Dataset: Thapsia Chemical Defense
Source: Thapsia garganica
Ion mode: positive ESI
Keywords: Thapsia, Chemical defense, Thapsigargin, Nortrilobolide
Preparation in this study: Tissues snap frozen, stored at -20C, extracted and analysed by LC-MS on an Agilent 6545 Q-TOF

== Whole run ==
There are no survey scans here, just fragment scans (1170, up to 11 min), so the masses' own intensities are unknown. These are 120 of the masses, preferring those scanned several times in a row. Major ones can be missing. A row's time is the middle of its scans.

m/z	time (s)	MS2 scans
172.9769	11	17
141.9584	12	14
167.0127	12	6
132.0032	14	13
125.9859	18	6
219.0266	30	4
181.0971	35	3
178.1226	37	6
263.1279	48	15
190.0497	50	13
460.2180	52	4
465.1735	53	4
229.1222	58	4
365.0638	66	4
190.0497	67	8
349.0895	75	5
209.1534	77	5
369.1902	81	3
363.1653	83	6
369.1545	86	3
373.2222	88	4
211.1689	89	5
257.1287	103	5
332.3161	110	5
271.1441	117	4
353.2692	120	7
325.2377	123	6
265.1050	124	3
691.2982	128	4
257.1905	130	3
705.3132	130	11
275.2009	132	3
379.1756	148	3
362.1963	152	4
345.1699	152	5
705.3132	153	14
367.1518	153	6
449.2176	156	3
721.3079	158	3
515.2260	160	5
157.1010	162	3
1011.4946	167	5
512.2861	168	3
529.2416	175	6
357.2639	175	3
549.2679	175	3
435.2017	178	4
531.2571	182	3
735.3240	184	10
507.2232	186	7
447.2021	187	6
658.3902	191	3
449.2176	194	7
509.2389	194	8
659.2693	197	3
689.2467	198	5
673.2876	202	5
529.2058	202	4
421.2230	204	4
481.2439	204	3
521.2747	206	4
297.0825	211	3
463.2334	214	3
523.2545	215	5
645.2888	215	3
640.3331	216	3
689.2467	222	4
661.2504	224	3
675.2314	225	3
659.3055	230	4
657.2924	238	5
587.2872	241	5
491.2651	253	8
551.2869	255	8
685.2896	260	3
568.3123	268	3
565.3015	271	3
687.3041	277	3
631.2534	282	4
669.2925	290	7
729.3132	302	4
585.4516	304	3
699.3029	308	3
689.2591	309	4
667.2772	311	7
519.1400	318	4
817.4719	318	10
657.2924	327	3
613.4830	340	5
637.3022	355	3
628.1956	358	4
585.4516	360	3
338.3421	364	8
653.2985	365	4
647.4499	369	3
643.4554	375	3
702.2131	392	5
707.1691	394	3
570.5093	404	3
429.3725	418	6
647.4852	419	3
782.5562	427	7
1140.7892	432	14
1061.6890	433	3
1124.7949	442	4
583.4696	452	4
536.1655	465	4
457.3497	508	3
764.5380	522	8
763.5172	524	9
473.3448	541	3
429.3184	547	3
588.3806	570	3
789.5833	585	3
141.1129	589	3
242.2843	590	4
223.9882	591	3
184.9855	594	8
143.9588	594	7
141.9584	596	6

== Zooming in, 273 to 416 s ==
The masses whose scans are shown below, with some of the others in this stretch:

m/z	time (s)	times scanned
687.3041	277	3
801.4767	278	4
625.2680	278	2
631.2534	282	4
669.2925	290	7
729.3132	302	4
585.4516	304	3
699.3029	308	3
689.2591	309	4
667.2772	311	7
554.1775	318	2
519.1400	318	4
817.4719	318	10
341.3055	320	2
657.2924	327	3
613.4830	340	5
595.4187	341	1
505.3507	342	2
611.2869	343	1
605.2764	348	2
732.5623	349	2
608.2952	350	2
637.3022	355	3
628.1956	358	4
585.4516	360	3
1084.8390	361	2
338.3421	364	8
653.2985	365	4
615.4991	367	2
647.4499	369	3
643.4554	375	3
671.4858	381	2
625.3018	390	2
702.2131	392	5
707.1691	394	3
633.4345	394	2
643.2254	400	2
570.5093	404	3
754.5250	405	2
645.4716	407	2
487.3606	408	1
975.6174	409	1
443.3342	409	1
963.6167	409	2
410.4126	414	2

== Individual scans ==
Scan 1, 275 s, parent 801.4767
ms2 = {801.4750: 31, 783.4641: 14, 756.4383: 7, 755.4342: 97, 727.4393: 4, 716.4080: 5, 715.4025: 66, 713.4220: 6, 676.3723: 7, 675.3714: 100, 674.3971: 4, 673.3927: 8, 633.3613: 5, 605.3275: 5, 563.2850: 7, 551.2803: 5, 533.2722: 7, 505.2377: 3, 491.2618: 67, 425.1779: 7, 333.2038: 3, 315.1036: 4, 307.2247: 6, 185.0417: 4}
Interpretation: Losses from the precursor: H2O to 783.4641, C2H6O to 755.4342. No confident formula. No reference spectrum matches.

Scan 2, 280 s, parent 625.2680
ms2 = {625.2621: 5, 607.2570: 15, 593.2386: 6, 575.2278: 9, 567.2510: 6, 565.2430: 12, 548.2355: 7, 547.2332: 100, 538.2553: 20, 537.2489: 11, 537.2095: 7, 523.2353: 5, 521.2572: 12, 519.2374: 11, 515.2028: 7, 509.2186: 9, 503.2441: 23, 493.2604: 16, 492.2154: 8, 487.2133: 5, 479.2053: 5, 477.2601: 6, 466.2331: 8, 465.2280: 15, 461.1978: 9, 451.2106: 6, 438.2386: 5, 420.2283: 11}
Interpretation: Tentative composition C35H37N4O7+. Confidence 0.80.
Peak formulas, by exact mass:
- 509.2186 C30H29N4O4+
- 521.2572 C32H33N4O3+
- 523.2353 C31H31N4O4+
- 537.2095 C31H29N4O5+ (C4H8O2 lost)
- 537.2489 C32H33N4O4+ (C3H4O3 lost)
- 547.2332 C33H31N4O4+ (C2H6O3 lost)
- 565.2430 C33H33N4O5+ (C2H4O2 lost)
- 567.2510 C34H35N2O6+ (CH2N2O lost)
- 575.2278 C34H31N4O5+
- 593.2386 C34H33N4O6+ (CH4O lost)
- 607.2570 C35H35N4O6+ (H2O lost)
- 625.2621 C35H37N4O7+ (precursor)

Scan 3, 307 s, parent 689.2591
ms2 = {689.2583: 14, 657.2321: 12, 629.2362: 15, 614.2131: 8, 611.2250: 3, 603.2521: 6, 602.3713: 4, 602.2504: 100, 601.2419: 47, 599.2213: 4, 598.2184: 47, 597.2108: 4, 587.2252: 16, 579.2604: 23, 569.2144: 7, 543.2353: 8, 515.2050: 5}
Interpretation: Ion C37H38N4NaO8+, likely [M+Na]+ of C37H38N4O8; structure open. Another ion of the same compound would help confirm this. Confidence 0.90.
Peak formulas, by exact mass:
- 614.2131 C36H33NNaO7+ (CH5N3O lost)
- 629.2362 C35H34N4NaO6+ (C2H4O2 lost)
- 657.2321 C36H34N4NaO7+ (CH4O lost)
- 689.2583 C37H38N4NaO8+ (precursor)

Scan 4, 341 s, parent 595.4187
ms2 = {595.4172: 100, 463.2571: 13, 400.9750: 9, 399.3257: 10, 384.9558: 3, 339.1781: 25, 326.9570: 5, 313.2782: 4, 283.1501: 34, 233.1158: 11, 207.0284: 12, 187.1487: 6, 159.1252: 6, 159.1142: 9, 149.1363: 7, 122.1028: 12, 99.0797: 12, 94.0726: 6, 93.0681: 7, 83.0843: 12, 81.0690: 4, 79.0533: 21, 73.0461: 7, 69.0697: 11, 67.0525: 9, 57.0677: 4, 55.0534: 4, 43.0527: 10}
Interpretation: Low-mass fragments fit 83.0843 C6H11+, 69.0697 C5H9+, 55.0534 C4H7+. No confident formula. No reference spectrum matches.

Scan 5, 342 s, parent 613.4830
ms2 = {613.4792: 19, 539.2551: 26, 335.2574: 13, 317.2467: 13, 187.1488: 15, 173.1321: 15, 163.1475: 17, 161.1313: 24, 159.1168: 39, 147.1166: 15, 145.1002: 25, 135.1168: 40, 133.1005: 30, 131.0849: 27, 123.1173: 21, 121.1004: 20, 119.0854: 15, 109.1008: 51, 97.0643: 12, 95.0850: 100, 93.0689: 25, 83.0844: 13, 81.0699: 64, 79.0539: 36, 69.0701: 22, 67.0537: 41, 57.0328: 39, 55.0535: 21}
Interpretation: Ion C39H65O5+, likely [M+H]+ of C39H64O5; structure open. Confidence 0.93.
Peak formulas, by exact mass:
- 55.0535 C4H7+
- 57.0328 C3H5O+
- 67.0537 C5H7+
- 69.0701 C5H9+
- 79.0539 C6H7+
- 81.0699 C6H9+
- 83.0844 C6H11+
- 93.0689 C7H9+
- 95.0850 C7H11+
- 97.0643 C6H9O+
- 109.1008 C8H13+
- 119.0854 C9H11+
- 121.1004 C9H13+
- 123.1173 C9H15+
- 131.0849 C10H11+
- 133.1005 C10H13+
- 135.1168 C10H15+
- 145.1002 C11H13+
- 147.1166 C11H15+
- 159.1168 C12H15+
- 161.1313 C12H17+
- 163.1475 C12H19+
- 173.1321 C13H17+
- 187.1488 C14H19+
- 317.2467 C21H33O2+
- 335.2574 C21H35O3+
- 613.4792 C39H65O5+ (precursor)

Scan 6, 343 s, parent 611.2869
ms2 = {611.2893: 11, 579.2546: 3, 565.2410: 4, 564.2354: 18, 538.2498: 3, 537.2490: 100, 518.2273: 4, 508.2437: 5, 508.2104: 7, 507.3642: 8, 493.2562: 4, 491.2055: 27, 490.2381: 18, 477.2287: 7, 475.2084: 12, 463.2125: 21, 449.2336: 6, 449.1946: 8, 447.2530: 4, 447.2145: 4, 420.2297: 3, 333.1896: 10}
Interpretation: Ion C35H39N4O6+, likely [M+H]+ of C35H38N4O6; structure open. Confidence 0.90.
Peak formulas, by exact mass:
- 333.1896 C17H25N4O3+
- 449.2336 C29H29N4O+
- 490.2381 C33H32NO3+
- 491.2055 C30H27N4O3+
- 508.2104 C32H30NO5+
- 518.2273 C29H32N3O6+ (C6H7N lost)
- 537.2490 C32H33N4O4+ (C3H6O2 lost)
- 611.2893 C35H39N4O6+ (precursor)
Ranked candidates for C35H38N4O6 [M+H]+:
- CCC1c2cc3[nH]c4c(c3C)C(=O)C(C(=O)OC)c4c3nc(cc4[nH]c(cc(n2)C1C)c(C(C)=O)c4C)C(C)C3CCC(=O)O, p=0.41
- CCc1c(C=O)c2[nH]c1=Cc1[nH]c3c(c1C)C(=O)C(C(=O)OC)C3=C1NC(=Cc3[nH]c(c(C)c3C)C=2)C(C)C1CCC(=O)OC, p=0.07
- CCc1c(C)c2[nH]c1=Cc1[nH]c3c(c1C)C(=O)C(C(=O)OC)C3=C1NC(=Cc3[nH]c(c(C=O)c3C)C=2)C(C)C1CCC(=O)OC, p=0.04
- CCc1c2[nH]c(c1C)C=C1NC(=C3c4[nH]c(c(C)c4C(=O)C3C(=O)OC)C=c3[nH]c(c(C=O)c3CC)=C2)C(CCC(=O)O)C1C, p=0.04
- not listed, p=0.44

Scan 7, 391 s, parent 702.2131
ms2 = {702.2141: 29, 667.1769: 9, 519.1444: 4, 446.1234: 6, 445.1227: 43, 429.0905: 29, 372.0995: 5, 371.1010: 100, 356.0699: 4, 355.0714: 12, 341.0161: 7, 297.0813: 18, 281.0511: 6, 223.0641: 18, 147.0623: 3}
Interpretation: Reads as siloxane background ion. Confidence 0.95.

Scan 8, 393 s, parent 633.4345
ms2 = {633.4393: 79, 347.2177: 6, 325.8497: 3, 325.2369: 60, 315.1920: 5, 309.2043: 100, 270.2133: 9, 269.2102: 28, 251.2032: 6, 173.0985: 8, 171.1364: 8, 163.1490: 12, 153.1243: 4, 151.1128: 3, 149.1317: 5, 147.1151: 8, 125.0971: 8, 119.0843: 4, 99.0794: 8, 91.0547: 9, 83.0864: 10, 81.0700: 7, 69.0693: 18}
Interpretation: Low-mass fragments fit 163.1490 C12H19+, 149.1317 C11H17+, 91.0547 C7H7+, 83.0864 C6H11+, 81.0700 C6H9+, 69.0693 C5H9+. No confident formula. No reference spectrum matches.

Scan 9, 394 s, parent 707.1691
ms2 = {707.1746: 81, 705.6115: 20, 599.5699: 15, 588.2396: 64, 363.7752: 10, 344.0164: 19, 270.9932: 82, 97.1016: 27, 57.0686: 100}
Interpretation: Low-mass fragments fit 97.1016 C7H13+, 57.0686 C4H9+. No confident formula. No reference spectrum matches.

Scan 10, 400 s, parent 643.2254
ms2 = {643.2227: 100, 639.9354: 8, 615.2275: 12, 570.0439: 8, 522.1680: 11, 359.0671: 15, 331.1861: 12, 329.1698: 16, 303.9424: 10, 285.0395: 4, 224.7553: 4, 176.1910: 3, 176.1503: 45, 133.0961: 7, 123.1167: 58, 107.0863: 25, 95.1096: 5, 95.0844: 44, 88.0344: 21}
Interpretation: Losses from the precursor: CO to 615.2275. Low-mass fragments fit 133.0961 C5H13N2O2+, 123.1167 C9H15+, 107.0863 C8H11+. No confident formula. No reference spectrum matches.

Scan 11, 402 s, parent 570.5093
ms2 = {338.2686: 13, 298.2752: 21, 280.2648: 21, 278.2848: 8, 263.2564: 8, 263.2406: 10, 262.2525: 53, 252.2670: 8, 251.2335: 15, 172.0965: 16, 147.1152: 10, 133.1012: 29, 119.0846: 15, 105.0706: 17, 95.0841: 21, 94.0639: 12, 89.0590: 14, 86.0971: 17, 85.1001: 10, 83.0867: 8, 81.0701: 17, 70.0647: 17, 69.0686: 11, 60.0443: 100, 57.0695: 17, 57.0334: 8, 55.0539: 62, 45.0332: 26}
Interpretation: Tentative composition C34H68NO5+. Confidence 0.57.
Peak formulas, by exact mass:
- 45.0332 C2H5O+
- 55.0539 C4H7+
- 57.0334 C3H5O+
- 57.0695 C4H9+
- 60.0443 C2H6NO+
- 69.0686 C5H9+
- 70.0647 C4H8N+
- 81.0701 C6H9+
- 85.1001 C6H13+
- 86.0971 C5H12N+
- 94.0639 C6H8N+
- 105.0706 C8H9+
- 119.0846 C9H11+
- 133.1012 C10H13+
- 172.0965 C8H14NO3+
- 252.2670 C17H34N+
- 262.2525 C18H32N+
- 278.2848 C19H36N+
- 280.2648 C18H34NO+
- 298.2752 C18H36NO2+

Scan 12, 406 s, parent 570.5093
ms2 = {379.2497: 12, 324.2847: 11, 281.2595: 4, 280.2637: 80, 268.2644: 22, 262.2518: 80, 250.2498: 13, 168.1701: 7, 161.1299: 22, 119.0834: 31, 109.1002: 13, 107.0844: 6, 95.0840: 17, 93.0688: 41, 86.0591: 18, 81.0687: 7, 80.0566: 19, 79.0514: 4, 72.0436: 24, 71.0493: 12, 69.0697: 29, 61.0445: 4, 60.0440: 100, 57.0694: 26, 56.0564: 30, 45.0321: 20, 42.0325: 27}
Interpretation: Tentative composition C34H68NO5+. Confidence 0.83.
Peak formulas, by exact mass:
- 57.0694 C4H9+
- 60.0440 C2H6NO+
- 69.0697 C5H9+
- 71.0493 C4H7O+
- 72.0436 C3H6NO+
- 81.0687 C6H9+
- 86.0591 C4H8NO+
- 93.0688 C7H9+
- 107.0844 C8H11+
- 109.1002 C8H13+
- 262.2518 C18H32N+
- 268.2644 C17H34NO+
- 280.2637 C18H34NO+

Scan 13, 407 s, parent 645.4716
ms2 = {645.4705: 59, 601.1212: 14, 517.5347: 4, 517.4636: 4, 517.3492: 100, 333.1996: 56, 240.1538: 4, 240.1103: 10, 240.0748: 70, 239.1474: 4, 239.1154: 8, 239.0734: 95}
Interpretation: Ion C37H66NaO7+, likely [M+Na]+ of C37H66O7; structure open. A better scan would help confirm this. Confidence 0.84.
Peak formulas, by exact mass:
- 239.1474 C10H23O6+
- 517.3492 C29H50NaO6+
- 517.4636 C34H61O3+
- 645.4705 C37H66NaO7+ (precursor)

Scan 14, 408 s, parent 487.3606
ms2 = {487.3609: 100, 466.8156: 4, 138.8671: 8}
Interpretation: Tentative composition C25H52NaO7+. A better scan would help confirm this.

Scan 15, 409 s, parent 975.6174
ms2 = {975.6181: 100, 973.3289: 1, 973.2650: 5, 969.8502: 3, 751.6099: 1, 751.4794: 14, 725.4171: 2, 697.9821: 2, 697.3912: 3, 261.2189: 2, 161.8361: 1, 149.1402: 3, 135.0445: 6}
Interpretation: [M+NH4]+ of C53H83NO14; probably 001, RAD, COC1CC2CCC(C)C(O)(O2)C(=O)C(=O)N2CCCCC2C(=O)OC(C(C)CC2CCC(OCCO)C(OC)C2)CC(=O)C(C)C=C(C)C(O)C(OC)C(=O)C(C)CC(C)C=CC=CC=C1C or a near isomer. A better scan would help confirm this. Confidence 0.71.
Peak formulas, by exact mass:
- 135.0445 C8H7O2+
- 261.2189 C18H29O+
- 725.4171 C37H61N2O12+
- 975.6181 C53H87N2O14+ (precursor)
Ranked candidates for C53H83NO14 [M+NH4]+:
- 001, RAD, COC1CC2CCC(C)C(O)(O2)C(=O)C(=O)N2CCCCC2C(=O)OC(C(C)CC2CCC(OCCO)C(OC)C2)CC(=O)C(C)C=C(C)C(O)C(OC)C(=O)C(C)CC(C)C=CC=CC=C1C, p=0.31
- not listed, p=0.69

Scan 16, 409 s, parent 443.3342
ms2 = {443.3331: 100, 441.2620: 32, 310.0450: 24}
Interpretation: Tentative composition C23H48NaO6+. A better scan would help confirm this.

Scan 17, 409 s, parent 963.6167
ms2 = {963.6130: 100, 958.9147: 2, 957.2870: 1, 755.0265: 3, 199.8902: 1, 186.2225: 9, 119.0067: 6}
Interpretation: Tentative composition C52H87N2O14+.

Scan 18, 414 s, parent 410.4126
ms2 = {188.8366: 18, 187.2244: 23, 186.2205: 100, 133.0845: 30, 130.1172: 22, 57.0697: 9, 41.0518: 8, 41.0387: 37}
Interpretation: Low-mass fragments fit 57.0697 C4H9+, 41.0387 C3H5+. No confident formula. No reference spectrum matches.

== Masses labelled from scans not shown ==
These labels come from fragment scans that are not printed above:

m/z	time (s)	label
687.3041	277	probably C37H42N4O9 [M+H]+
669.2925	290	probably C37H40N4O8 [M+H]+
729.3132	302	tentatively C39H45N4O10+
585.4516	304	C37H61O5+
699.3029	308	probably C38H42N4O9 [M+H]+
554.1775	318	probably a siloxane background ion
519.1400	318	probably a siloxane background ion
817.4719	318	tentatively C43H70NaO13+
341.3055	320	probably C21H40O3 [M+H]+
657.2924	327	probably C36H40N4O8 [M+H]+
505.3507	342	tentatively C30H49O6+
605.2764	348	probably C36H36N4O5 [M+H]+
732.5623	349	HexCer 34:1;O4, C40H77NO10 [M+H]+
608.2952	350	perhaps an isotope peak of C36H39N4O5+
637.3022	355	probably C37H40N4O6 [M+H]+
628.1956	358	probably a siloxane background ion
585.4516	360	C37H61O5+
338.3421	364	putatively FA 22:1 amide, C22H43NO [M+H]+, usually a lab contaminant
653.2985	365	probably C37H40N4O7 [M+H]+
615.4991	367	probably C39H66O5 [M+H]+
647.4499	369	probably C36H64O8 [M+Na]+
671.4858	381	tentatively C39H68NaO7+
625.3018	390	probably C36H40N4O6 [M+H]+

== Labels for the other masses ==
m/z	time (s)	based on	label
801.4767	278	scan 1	unassigned
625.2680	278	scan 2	tentatively C35H37N4O7+
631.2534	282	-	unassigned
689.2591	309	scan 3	probably C37H38N4O8 [M+Na]+
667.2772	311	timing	probably [M+H]+ of the molecule that gives 689.2591 (C37H38N4O8)
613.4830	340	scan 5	probably C39H64O5 [M+H]+
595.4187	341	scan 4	unassigned
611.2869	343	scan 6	probably C35H38N4O6 [M+H]+
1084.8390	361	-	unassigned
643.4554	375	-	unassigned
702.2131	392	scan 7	probably a siloxane background ion
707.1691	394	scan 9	unassigned
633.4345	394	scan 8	unassigned
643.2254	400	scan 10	unassigned
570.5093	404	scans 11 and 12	tentatively C34H68NO5+
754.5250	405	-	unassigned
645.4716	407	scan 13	probably C37H66O7 [M+Na]+
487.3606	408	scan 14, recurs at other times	tentatively C25H52NaO7+ (perhaps background, or a peak's tail)
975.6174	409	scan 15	likely 001, RAD or an isomer, C53H83NO14 [M+NH4]+
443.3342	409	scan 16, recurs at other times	tentatively C23H48NaO6+ (perhaps background, or a peak's tail)
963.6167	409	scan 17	tentatively C52H87N2O14+
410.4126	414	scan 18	unassigned

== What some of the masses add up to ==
- At 309 s, 2 masses probably come from one molecule, C37H38N4O8: 689.2591 [M+Na]+ and 667.2772 [M+H]+.